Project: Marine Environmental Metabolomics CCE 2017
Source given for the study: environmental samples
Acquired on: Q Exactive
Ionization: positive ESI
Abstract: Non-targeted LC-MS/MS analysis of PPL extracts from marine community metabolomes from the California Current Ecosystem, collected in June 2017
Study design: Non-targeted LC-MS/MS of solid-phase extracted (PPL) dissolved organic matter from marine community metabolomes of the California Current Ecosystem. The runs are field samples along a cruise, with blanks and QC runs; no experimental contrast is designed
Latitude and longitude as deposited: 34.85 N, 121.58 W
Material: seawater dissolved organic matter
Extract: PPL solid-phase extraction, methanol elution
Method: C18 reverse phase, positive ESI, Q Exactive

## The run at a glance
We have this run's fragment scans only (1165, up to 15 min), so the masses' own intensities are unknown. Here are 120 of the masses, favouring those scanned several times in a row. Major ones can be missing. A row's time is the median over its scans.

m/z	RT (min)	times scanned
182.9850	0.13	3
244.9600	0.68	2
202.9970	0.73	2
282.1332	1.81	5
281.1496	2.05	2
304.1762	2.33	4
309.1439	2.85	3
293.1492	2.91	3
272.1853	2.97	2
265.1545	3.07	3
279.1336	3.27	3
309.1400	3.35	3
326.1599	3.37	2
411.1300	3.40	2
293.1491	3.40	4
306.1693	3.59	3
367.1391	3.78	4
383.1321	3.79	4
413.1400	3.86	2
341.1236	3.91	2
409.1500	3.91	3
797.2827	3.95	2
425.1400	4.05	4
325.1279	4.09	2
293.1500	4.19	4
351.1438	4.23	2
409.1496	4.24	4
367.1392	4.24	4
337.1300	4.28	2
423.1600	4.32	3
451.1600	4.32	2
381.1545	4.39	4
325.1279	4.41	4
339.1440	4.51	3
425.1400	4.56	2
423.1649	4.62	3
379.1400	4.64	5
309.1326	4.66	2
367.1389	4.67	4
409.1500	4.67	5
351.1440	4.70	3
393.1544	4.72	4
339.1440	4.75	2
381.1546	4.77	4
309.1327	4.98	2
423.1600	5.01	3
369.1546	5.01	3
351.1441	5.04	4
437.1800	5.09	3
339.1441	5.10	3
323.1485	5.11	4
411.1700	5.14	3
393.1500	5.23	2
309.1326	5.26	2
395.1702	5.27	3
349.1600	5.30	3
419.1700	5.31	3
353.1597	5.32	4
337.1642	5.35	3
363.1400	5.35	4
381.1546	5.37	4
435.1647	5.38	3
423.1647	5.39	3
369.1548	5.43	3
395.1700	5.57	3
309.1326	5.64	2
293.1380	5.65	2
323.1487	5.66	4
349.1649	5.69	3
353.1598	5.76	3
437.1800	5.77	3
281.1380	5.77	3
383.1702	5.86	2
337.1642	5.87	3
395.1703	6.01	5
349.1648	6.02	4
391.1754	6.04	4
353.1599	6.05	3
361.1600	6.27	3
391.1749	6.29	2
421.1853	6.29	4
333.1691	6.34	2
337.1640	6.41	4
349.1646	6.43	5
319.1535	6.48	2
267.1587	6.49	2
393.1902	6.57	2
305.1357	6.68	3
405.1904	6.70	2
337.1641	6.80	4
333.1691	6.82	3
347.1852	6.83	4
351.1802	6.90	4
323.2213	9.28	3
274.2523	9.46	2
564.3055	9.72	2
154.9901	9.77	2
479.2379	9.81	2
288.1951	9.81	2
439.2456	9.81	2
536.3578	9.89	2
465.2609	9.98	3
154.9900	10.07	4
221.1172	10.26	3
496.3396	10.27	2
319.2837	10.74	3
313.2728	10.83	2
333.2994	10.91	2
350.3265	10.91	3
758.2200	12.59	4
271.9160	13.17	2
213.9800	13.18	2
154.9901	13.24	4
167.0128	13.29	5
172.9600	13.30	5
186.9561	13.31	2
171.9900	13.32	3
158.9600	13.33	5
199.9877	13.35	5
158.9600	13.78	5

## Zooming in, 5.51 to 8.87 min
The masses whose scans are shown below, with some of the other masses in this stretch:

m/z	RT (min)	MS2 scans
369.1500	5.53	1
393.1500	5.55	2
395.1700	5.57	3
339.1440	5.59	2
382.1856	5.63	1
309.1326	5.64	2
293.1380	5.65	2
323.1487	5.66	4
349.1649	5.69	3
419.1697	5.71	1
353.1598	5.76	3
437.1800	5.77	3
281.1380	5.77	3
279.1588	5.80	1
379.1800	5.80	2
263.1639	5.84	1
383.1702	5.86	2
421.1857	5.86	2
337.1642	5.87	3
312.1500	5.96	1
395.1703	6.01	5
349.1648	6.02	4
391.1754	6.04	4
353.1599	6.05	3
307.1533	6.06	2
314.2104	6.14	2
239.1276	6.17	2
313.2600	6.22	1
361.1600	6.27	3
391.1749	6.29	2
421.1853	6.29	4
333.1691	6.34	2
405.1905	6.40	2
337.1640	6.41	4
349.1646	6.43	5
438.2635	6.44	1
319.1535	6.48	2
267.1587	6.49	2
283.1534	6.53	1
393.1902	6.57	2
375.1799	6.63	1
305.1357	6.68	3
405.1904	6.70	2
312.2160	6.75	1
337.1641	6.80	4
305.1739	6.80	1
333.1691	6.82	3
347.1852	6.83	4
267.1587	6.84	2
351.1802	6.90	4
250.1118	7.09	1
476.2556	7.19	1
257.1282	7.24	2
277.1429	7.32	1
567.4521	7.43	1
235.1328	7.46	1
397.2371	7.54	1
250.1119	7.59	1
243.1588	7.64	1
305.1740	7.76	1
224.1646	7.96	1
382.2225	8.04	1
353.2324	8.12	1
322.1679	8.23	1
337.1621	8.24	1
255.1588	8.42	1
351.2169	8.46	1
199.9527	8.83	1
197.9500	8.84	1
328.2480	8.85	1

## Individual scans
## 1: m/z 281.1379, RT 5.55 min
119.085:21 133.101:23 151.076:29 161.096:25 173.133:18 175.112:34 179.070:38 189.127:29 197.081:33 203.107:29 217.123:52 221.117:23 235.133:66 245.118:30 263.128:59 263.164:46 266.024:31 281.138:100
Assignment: Likely formula C15H20O5 ([M+H]+, ion C15H21O5+).
Peak assignments:
- m/z 119.085 C9H11+
- m/z 133.101 C10H13+
- m/z 151.076 C9H11O2+
- m/z 161.096 C11H13O+
- m/z 173.133 C13H17+
- m/z 175.112 C12H15O+
- m/z 179.070 C10H11O3+
- m/z 189.127 C13H17O+ (loss of C2H4O4)
- m/z 197.081 C10H13O4+ (loss of C5H8O)
- m/z 203.107 C13H15O2+ (loss of C2H6O3)
- m/z 217.123 C14H17O2+ (loss of CH2O2 + H2O)
- m/z 221.117 C13H17O3+ (loss of C2H4O2)
- m/z 235.133 C14H19O3+ (loss of CH2O2)
- m/z 245.118 C15H17O3+ (loss of 2 H2O)
- m/z 263.128 C15H19O4+ (loss of H2O)
- m/z 281.138 C15H21O5+ (precursor)

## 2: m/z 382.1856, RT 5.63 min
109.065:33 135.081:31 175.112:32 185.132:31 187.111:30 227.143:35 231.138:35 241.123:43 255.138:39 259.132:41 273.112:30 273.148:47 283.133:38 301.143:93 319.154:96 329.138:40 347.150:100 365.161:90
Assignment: Likely formula C19H24O7 ([M+NH4]+, ion C19H28NO7+).
Peak assignments:
- m/z 109.065 C7H9O+
- m/z 135.081 C9H11O+
- m/z 175.112 C12H15O+
- m/z 185.132 C14H17+
- m/z 187.111 C13H15O+
- m/z 227.143 C16H19O+
- m/z 231.138 C15H19O2+
- m/z 241.123 C16H17O2+
- m/z 255.138 C17H19O2+
- m/z 273.112 C16H17O4+
- m/z 273.148 C17H21O3+
- m/z 283.133 C18H19O3+
- m/z 301.143 C18H21O4+
- m/z 319.154 C18H23O5+ (loss of CH5NO2)
- m/z 329.138 C19H21O5+ (loss of 2 H2O + NH3)
- m/z 347.150 C19H23O6+ (loss of H2O + NH3)

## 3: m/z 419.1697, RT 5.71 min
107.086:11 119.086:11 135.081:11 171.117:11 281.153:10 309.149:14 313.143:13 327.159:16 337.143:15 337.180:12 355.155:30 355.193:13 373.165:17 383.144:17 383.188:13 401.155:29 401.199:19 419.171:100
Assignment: Composition C22H27O8+; not identified further.
Peak assignments:
- m/z 107.086 C8H11+
- m/z 119.086 C9H11+
- m/z 135.081 C9H11O+
- m/z 171.117 C13H15+
- m/z 281.153 C19H21O2+
- m/z 309.149 C20H21O3+
- m/z 313.143 C19H21O4+
- m/z 327.159 C20H23O4+ (loss of C2H4O4)
- m/z 337.143 C21H21O4+
- m/z 355.155 C21H23O5+ (loss of CH2O2 + H2O)
- m/z 373.165 C21H25O6+ (loss of CH2O2)
- m/z 419.171 C22H27O8+ (precursor)

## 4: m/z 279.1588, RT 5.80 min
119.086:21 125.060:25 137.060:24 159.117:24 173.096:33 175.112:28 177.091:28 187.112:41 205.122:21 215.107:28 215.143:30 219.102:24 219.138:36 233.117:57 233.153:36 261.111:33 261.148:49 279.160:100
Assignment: Composition C16H23O4+; not identified further.
Peak assignments:
- m/z 119.086 C9H11+
- m/z 125.060 C7H9O2+
- m/z 137.060 C8H9O2+
- m/z 159.117 C12H15+
- m/z 173.096 C12H13O+
- m/z 175.112 C12H15O+
- m/z 177.091 C11H13O2+
- m/z 187.112 C13H15O+ (loss of C3H8O3)
- m/z 205.122 C13H17O2+ (loss of C3H6O2)
- m/z 215.107 C14H15O2+
- m/z 215.143 C15H19O+ (loss of CH2O2 + H2O)
- m/z 219.102 C13H15O3+ (loss of C3H8O)
- m/z 219.138 C14H19O2+ (loss of C2H4O2)
- m/z 233.117 C14H17O3+ (loss of C2H6O)
- m/z 233.153 C15H21O2+ (loss of CH2O2)
- m/z 261.148 C16H21O3+ (loss of H2O)
- m/z 279.160 C16H23O4+ (precursor)

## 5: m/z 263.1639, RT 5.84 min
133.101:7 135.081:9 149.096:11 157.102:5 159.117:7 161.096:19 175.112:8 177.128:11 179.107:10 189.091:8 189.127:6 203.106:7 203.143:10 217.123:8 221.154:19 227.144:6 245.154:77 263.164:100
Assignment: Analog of Zerumbone epoxide (CC1=CCCC2(C)OC2CC(C)(C)C=CC1=O); mass difference +27.9949, +CO. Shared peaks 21, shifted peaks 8. That gives C16H22O3 ([M+H]+). The link is tentative.
Peak assignments:
- m/z 133.101 C10H13+
- m/z 135.081 C9H11O+
- m/z 149.096 C10H13O+
- m/z 157.102 C12H13+
- m/z 159.117 C12H15+
- m/z 161.096 C11H13O+
- m/z 175.112 C12H15O+ (loss of C4H8O2)
- m/z 177.128 C12H17O+ (loss of C4H6O2)
- m/z 179.107 C11H15O2+ (loss of C5H8O)
- m/z 189.091 C12H13O2+ (loss of C4H10O)
- m/z 189.127 C13H17O+ (loss of C3H6O2)
- m/z 203.106 C13H15O2+ (loss of C3H8O)
- m/z 203.143 C14H19O+ (loss of C2H4O2)
- m/z 217.123 C14H17O2+ (loss of C2H6O)
- m/z 227.144 C16H19O+ (loss of 2 H2O)
- m/z 245.154 C16H21O2+ (loss of H2O)
- m/z 263.164 C16H23O3+ (precursor)

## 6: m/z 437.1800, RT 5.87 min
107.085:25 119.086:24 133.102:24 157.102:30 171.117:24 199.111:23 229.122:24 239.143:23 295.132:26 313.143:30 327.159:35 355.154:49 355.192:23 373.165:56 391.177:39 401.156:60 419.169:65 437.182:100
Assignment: Likely formula C22H28O9 ([M+H]+, ion C22H29O9+).
Chance of each structure for C22H28O9 [M+H]+:
- holocanthone, CC(=O)OC1C(=O)OC2CC3C(C)=CC(=O)C(O)C3(C)C3C4(O)OCC23C1C(C)C4O (12%)
- other (88%)
Peak assignments:
- m/z 107.085 C8H11+
- m/z 119.086 C9H11+
- m/z 133.102 C10H13+
- m/z 157.102 C12H13+
- m/z 171.117 C13H15+
- m/z 199.111 C14H15O+
- m/z 229.122 C15H17O2+
- m/z 239.143 C17H19O+
- m/z 313.143 C19H21O4+
- m/z 327.159 C20H23O4+
- m/z 355.154 C21H23O5+
- m/z 373.165 C21H25O6+ (loss of CH2O2 + H2O)
- m/z 391.177 C21H27O7+ (loss of CH2O2)
- m/z 419.169 C22H27O8+ (loss of H2O)
- m/z 437.182 C22H29O9+ (precursor)

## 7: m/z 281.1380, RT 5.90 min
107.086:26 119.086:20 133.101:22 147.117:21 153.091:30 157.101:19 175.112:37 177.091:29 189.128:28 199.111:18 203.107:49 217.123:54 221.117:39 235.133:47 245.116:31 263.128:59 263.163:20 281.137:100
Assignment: Level 3: related to the [M+H-H2O]+ ion of artemisinin, CC1CCC2C(C)C(=O)OC3OC4(C)CCC1C32OO4, with +O (+15.9949 Da). (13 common, 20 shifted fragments) That gives C15H21O5+. Treat the relationship as a lead only.
Peak assignments:
- m/z 107.086 C8H11+
- m/z 119.086 C9H11+
- m/z 133.101 C10H13+
- m/z 175.112 C12H15O+
- m/z 177.091 C11H13O2+
- m/z 189.128 C13H17O+ (loss of C2H4O4)
- m/z 199.111 C14H15O+
- m/z 203.107 C13H15O2+ (loss of C2H6O3)
- m/z 217.123 C14H17O2+ (loss of CH2O2 + H2O)
- m/z 221.117 C13H17O3+ (loss of C2H4O2)
- m/z 235.133 C14H19O3+ (loss of CH2O2)
- m/z 245.116 C15H17O3+ (loss of 2 H2O)
- m/z 263.128 C15H19O4+ (loss of H2O)
- m/z 281.137 C15H21O5+ (precursor)

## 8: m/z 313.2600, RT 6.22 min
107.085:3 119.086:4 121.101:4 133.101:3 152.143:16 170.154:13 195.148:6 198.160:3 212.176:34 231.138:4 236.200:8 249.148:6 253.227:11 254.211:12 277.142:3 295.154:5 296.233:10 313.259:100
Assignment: Likely formula C16H32N4O2 ([M+H]+, ion C16H33N4O2+).
Peak assignments:
- m/z 107.085 C8H11+
- m/z 119.086 C9H11+
- m/z 121.101 C9H13+
- m/z 133.101 C10H13+
- m/z 152.143 C10H18N+
- m/z 170.154 C10H20NO+
- m/z 198.160 C10H20N3O+
- m/z 212.176 C11H22N3O+
- m/z 236.200 C15H26NO+ (loss of CH7N3O)
- m/z 253.227 C15H29N2O+ (loss of CH4N2O)
- m/z 254.211 C15H28NO2+ (loss of CH5N3)
- m/z 296.233 C16H30N3O2+ (loss of NH3)
- m/z 313.259 C16H33N4O2+ (precursor)

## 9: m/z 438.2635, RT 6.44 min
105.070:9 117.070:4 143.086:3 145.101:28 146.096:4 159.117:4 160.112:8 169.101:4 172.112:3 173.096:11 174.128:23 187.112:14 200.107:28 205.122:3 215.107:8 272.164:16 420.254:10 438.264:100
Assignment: Tentative composition C27H36NO4+.
Peak assignments:
- m/z 105.070 C8H9+
- m/z 117.070 C9H9+
- m/z 143.086 C11H11+
- m/z 145.101 C11H13+
- m/z 146.096 C10H12N+
- m/z 159.117 C12H15+
- m/z 160.112 C11H14N+
- m/z 169.101 C13H13+
- m/z 172.112 C12H14N+
- m/z 173.096 C12H13O+
- m/z 174.128 C12H16N+
- m/z 187.112 C13H15O+
- m/z 200.107 C13H14NO+
- m/z 205.122 C13H17O2+
- m/z 215.107 C14H15O2+
- m/z 272.164 C17H22NO2+
- m/z 420.254 C27H34NO3+ (loss of H2O)
- m/z 438.264 C27H36NO4+ (precursor)

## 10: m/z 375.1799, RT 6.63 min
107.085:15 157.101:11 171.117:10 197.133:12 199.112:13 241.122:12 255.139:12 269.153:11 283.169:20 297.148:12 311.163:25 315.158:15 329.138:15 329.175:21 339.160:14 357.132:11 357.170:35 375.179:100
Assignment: Composition C21H27O6+; not identified further.
Peak assignments:
- m/z 107.085 C8H11+
- m/z 157.101 C12H13+
- m/z 171.117 C13H15+
- m/z 197.133 C15H17+
- m/z 199.112 C14H15O+
- m/z 241.122 C16H17O2+
- m/z 255.139 C17H19O2+
- m/z 269.153 C18H21O2+
- m/z 283.169 C19H23O2+ (loss of C2H4O4)
- m/z 297.148 C19H21O3+ (loss of C2H6O3)
- m/z 311.163 C20H23O3+ (loss of CH2O2 + H2O)
- m/z 315.158 C19H23O4+ (loss of C2H4O2)
- m/z 329.138 C19H21O5+ (loss of C2H6O)
- m/z 329.175 C20H25O4+ (loss of CH2O2)
- m/z 339.160 C21H23O4+ (loss of 2 H2O)
- m/z 357.170 C21H25O5+ (loss of H2O)
- m/z 375.179 C21H27O6+ (precursor)

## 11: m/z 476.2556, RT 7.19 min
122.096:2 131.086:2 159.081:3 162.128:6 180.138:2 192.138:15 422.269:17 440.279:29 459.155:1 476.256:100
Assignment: Mass differences fit HCl to 440.279. Small ions: 162.128 C11H16N+, 131.086 C10H11+, 122.096 C8H12N+.

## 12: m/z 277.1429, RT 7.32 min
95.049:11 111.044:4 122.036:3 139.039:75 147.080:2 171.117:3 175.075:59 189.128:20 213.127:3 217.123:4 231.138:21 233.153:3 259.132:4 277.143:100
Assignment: Composition C16H21O4+; not identified further.
Peak assignments:
- m/z 95.049 C6H7O+
- m/z 111.044 C6H7O2+
- m/z 139.039 C7H7O3+
- m/z 175.075 C11H11O2+
- m/z 189.128 C13H17O+ (loss of C3H4O3)
- m/z 217.123 C14H17O2+ (loss of C2H4O2)
- m/z 231.138 C15H19O2+ (loss of CH2O2)
- m/z 233.153 C15H21O2+ (loss of CO2)
- m/z 259.132 C16H19O3+ (loss of H2O)
- m/z 277.143 C16H21O4+ (precursor)

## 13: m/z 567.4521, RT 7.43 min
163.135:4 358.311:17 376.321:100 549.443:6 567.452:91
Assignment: Tentative composition C36H59N2O3+.
Peak assignments:
- m/z 358.311 C24H40NO+
- m/z 376.321 C24H42NO2+
- m/z 549.443 C36H57N2O2+ (loss of H2O)
- m/z 567.452 C36H59N2O3+ (precursor)

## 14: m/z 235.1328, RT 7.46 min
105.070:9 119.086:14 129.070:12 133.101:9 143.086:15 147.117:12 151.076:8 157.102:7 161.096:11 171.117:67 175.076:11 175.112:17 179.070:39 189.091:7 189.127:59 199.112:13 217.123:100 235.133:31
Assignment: Level 3: related to the [M+H]+ ion of Terrecyclic Acid, C=C1C(=O)CC2C3CCC(C(=O)O)C12CC3(C)C, with -CH2 (-14.0157 Da). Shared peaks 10, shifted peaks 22. Likely C14H18O3, observed as [M+H]+. Most simply one CH2 fewer (demethylated form or lower homolog), position undetermined. The formula is firmer than the structure.
Peak assignments:
- m/z 105.070 C8H9+
- m/z 119.086 C9H11+
- m/z 129.070 C10H9+
- m/z 133.101 C10H13+
- m/z 143.086 C11H11+ (loss of C3H8O3)
- m/z 147.117 C11H15+ (loss of C3H4O3)
- m/z 151.076 C9H11O2+ (loss of C5H8O)
- m/z 157.102 C12H13+ (loss of C2H6O3)
- m/z 161.096 C11H13O+ (loss of C3H6O2)
- m/z 171.117 C13H15+ (loss of CH2O2 + H2O)
- m/z 175.076 C11H11O2+ (loss of C3H8O)
- m/z 175.112 C12H15O+ (loss of C2H4O2)
- m/z 179.070 C10H11O3+ (loss of C4H8)
- m/z 189.127 C13H17O+ (loss of CH2O2)
- m/z 199.112 C14H15O+ (loss of 2 H2O)
- m/z 217.123 C14H17O2+ (loss of H2O)
- m/z 235.133 C14H19O3+ (precursor)

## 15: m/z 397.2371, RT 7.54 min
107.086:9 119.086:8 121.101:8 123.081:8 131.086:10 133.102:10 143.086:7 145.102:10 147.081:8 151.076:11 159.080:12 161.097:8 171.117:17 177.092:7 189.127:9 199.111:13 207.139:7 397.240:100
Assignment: Likely formula C25H32O4 ([M+H]+, ion C25H33O4+). Likely class: Prenol lipids.
Peak assignments:
- m/z 107.086 C8H11+
- m/z 119.086 C9H11+
- m/z 121.101 C9H13+
- m/z 123.081 C8H11O+
- m/z 131.086 C10H11+
- m/z 133.102 C10H13+
- m/z 143.086 C11H11+
- m/z 145.102 C11H13+
- m/z 147.081 C10H11O+
- m/z 151.076 C9H11O2+
- m/z 159.080 C11H11O+
- m/z 161.097 C11H13O+
- m/z 171.117 C13H15+
- m/z 177.092 C11H13O2+
- m/z 189.127 C13H17O+
- m/z 199.111 C14H15O+
- m/z 207.139 C13H19O2+
- m/z 397.240 C25H33O4+ (precursor)

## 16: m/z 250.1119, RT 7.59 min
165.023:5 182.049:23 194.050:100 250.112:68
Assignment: Tentative composition C11H16N5S+.
Chance of each structure for C11H15N5S [M+H]+:
- N-(3-methylbut-2-enyl)-2-methylsulfanyl-7H-purin-6-amine, CSc1nc(NCC=C(C)C)c2[nH]cnc2n1 (31%)
- other (69%)
Peak assignments:
- m/z 165.023 C6H5N4S+ (loss of C5H11N)
- m/z 182.049 C6H8N5S+ (loss of C5H8)
- m/z 194.050 C7H8N5S+ (loss of C4H8)
- m/z 250.112 C11H16N5S+ (precursor)

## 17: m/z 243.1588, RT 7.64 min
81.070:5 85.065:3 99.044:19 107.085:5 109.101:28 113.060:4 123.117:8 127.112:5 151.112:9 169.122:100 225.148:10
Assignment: Likely formula C13H22O4 ([M+H]+, ion C13H23O4+).
Peak assignments:
- m/z 81.070 C6H9+
- m/z 99.044 C5H7O2+
- m/z 107.085 C8H11+
- m/z 109.101 C8H13+
- m/z 113.060 C6H9O2+
- m/z 123.117 C9H15+
- m/z 127.112 C8H15O+
- m/z 151.112 C10H15O+ (loss of C3H8O3)
- m/z 169.122 C10H17O2+ (loss of C3H6O2)
- m/z 225.148 C13H21O3+ (loss of H2O)

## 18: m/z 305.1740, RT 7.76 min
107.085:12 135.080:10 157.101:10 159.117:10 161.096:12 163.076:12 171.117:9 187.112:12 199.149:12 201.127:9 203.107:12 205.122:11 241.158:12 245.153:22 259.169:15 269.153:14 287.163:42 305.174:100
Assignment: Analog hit: parthenolide | C=C1C(=O)OC2C1CCC(C)=CCCC1(C)OC21 | [M+H]+ | delta +56.0262 | +C3H4O. (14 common, 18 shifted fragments) So [M+H]+ of C18H24O4. Treat the relationship as a lead only.
Peak assignments:
- m/z 107.085 C8H11+
- m/z 135.080 C9H11O+
- m/z 157.101 C12H13+
- m/z 159.117 C12H15+
- m/z 161.096 C11H13O+
- m/z 171.117 C13H15+
- m/z 187.112 C13H15O+
- m/z 201.127 C14H17O+
- m/z 203.107 C13H15O2+
- m/z 241.158 C17H21O+ (loss of CH2O2 + H2O)
- m/z 245.153 C16H21O2+ (loss of C2H4O2)
- m/z 259.169 C17H23O2+ (loss of CH2O2)
- m/z 269.153 C18H21O2+ (loss of 2 H2O)
- m/z 287.163 C18H23O3+ (loss of H2O)
- m/z 305.174 C18H25O4+ (precursor)

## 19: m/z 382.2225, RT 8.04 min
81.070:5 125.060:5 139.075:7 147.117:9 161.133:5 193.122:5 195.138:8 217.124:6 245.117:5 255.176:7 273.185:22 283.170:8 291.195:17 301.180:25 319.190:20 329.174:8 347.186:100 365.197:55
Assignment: Likely formula C20H28O6 ([M+NH4]+, ion C20H32NO6+).
Peak assignments:
- m/z 81.070 C6H9+
- m/z 125.060 C7H9O2+
- m/z 139.075 C8H11O2+
- m/z 147.117 C11H15+
- m/z 161.133 C12H17+
- m/z 193.122 C12H17O2+
- m/z 195.138 C12H19O2+
- m/z 255.176 C18H23O+
- m/z 273.185 C18H25O2+
- m/z 283.170 C19H23O2+
- m/z 291.195 C18H27O3+ (loss of C2H5NO3)
- m/z 301.180 C19H25O3+
- m/z 319.190 C19H27O4+ (loss of CH5NO2)
- m/z 329.174 C20H25O4+ (loss of 2 H2O + NH3)
- m/z 347.186 C20H27O5+ (loss of H2O + NH3)
- m/z 365.197 C20H29O6+ (loss of NH3)

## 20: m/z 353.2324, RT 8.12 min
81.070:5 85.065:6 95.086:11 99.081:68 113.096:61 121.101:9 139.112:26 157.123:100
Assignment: Composition C20H33O5+; not identified further.
Peak assignments:
- m/z 81.070 C6H9+
- m/z 85.065 C5H9O+
- m/z 95.086 C7H11+
- m/z 99.081 C6H11O+
- m/z 113.096 C7H13O+
- m/z 121.101 C9H13+
- m/z 139.112 C9H15O+
- m/z 157.123 C9H17O2+

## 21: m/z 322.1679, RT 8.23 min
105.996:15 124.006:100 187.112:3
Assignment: Formula candidates: C14H28NO5S+, score 0.72. The first would be C14H27NO5S as [M+H]+. Assuming C14H28NO5S+: fragments: 124.006 C2H6NO3S+, 105.996 C2H4NO2S+.

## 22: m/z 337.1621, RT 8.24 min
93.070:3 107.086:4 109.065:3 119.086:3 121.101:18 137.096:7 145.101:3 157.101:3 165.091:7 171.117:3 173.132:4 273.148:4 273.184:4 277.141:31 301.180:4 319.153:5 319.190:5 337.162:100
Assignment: Likely formula C16H26O6 ([M+Na]+, ion C16H26NaO6+).
Peak assignments:
- m/z 93.070 C7H9+
- m/z 107.086 C8H11+
- m/z 109.065 C7H9O+
- m/z 119.086 C9H11+
- m/z 121.101 C9H13+
- m/z 137.096 C9H13O+
- m/z 145.101 C11H13+
- m/z 157.101 C12H13+
- m/z 165.091 C10H13O2+
- m/z 171.117 C13H15+
- m/z 173.132 C13H17+
- m/z 277.141 C14H22NaO4+ (loss of C2H4O2)
- m/z 319.153 C16H24NaO5+ (loss of H2O)
- m/z 337.162 C16H26NaO6+ (precursor)

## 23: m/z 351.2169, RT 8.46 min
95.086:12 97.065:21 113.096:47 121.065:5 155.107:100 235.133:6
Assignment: Composition C20H31O5+; not identified further.
Peak assignments:
- m/z 95.086 C7H11+
- m/z 97.065 C6H9O+
- m/z 113.096 C7H13O+
- m/z 121.065 C8H9O+
- m/z 155.107 C9H15O2+
- m/z 235.133 C14H19O3+

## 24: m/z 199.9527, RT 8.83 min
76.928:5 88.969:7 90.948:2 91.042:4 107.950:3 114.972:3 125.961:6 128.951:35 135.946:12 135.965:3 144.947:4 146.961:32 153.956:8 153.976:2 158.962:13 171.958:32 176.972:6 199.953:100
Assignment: Likely inorganic or metal-containing ion.

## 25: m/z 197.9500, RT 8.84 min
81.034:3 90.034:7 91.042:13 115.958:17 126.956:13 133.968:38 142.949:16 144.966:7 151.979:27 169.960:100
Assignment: Likely inorganic or metal-containing ion.

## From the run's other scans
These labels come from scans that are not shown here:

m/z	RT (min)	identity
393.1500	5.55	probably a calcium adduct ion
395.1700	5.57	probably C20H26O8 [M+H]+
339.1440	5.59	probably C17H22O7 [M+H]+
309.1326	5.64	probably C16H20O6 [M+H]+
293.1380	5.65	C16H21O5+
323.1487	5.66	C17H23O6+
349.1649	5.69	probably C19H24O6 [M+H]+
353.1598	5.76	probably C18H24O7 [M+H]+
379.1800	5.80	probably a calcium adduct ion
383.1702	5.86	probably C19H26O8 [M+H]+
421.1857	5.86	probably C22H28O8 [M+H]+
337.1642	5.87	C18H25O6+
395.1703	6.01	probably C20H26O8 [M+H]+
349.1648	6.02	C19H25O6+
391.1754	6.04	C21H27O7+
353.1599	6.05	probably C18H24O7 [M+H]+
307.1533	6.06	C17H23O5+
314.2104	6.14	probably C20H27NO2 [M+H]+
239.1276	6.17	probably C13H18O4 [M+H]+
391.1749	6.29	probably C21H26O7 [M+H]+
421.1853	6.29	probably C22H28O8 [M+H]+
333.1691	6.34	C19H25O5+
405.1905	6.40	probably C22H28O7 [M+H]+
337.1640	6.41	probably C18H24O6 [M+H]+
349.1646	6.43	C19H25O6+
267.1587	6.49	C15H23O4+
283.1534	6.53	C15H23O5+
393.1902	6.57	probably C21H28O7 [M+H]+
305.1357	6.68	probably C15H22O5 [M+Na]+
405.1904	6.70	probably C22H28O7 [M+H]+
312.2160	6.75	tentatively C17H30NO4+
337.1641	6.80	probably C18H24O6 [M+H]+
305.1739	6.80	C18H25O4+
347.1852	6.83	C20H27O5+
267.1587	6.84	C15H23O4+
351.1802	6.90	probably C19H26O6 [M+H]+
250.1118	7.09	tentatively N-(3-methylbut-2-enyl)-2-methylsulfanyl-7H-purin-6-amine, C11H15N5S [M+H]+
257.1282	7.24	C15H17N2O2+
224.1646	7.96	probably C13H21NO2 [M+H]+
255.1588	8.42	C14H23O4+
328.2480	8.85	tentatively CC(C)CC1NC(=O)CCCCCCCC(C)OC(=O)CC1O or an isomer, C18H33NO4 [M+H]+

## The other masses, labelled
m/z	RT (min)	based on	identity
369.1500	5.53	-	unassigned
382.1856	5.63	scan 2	probably C19H24O7 [M+NH4]+
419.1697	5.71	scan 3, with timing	probably [M+H-H2O]+ of the molecule that gives 437.1800 (C22H28O9)
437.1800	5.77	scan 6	probably C22H28O9 [M+H]+
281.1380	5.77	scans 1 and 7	probably C15H20O5 [M+H]+
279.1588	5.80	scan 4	C16H23O4+
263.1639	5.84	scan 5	probably C16H22O3 [M+H]+
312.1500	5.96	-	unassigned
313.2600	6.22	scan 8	probably C16H32N4O2 [M+H]+
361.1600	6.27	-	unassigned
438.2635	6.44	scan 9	tentatively C27H36NO4+
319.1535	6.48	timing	probably [M+H-H2O]+ of the molecule that gives 337.1640 (C18H24O6)
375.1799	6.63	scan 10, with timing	probably [M+H-H2O]+ of the molecule that gives 393.1902 (C21H28O7)
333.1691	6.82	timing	probably [M+H-H2O]+ of the molecule that gives 351.1802 (C19H26O6)
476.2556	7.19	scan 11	unassigned
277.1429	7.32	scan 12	C16H21O4+
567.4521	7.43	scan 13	tentatively C36H59N2O3+
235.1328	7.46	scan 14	probably C14H18O3 [M+H]+
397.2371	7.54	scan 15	probably C25H32O4 [M+H]+
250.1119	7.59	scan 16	tentatively C11H16N5S+
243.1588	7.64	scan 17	probably C13H22O4 [M+H]+
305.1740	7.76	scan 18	probably C18H24O4 [M+H]+
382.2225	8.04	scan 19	probably C20H28O6 [M+NH4]+
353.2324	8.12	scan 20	C20H33O5+
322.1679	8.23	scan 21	unassigned
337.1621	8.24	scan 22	probably C16H26O6 [M+Na]+
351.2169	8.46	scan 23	C20H31O5+
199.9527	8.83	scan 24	probably an inorganic or metal-containing ion
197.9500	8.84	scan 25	probably an inorganic or metal-containing ion

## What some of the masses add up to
- At 5.77 min, 2 masses probably come from one molecule, C22H28O9: 437.1800 [M+H]+ and 419.1697 [M+H-H2O]+.
- At 6.41 min, 2 masses probably come from one molecule, C18H24O6: 337.1640 [M+H]+ and 319.1535 [M+H-H2O]+.
- At 6.57 min, 2 masses probably come from one molecule, C21H28O7: 393.1902 [M+H]+ and 375.1799 [M+H-H2O]+.
- At 6.90 min, 2 masses probably come from one molecule, C19H26O6: 351.1802 [M+H]+ and 333.1691 [M+H-H2O]+.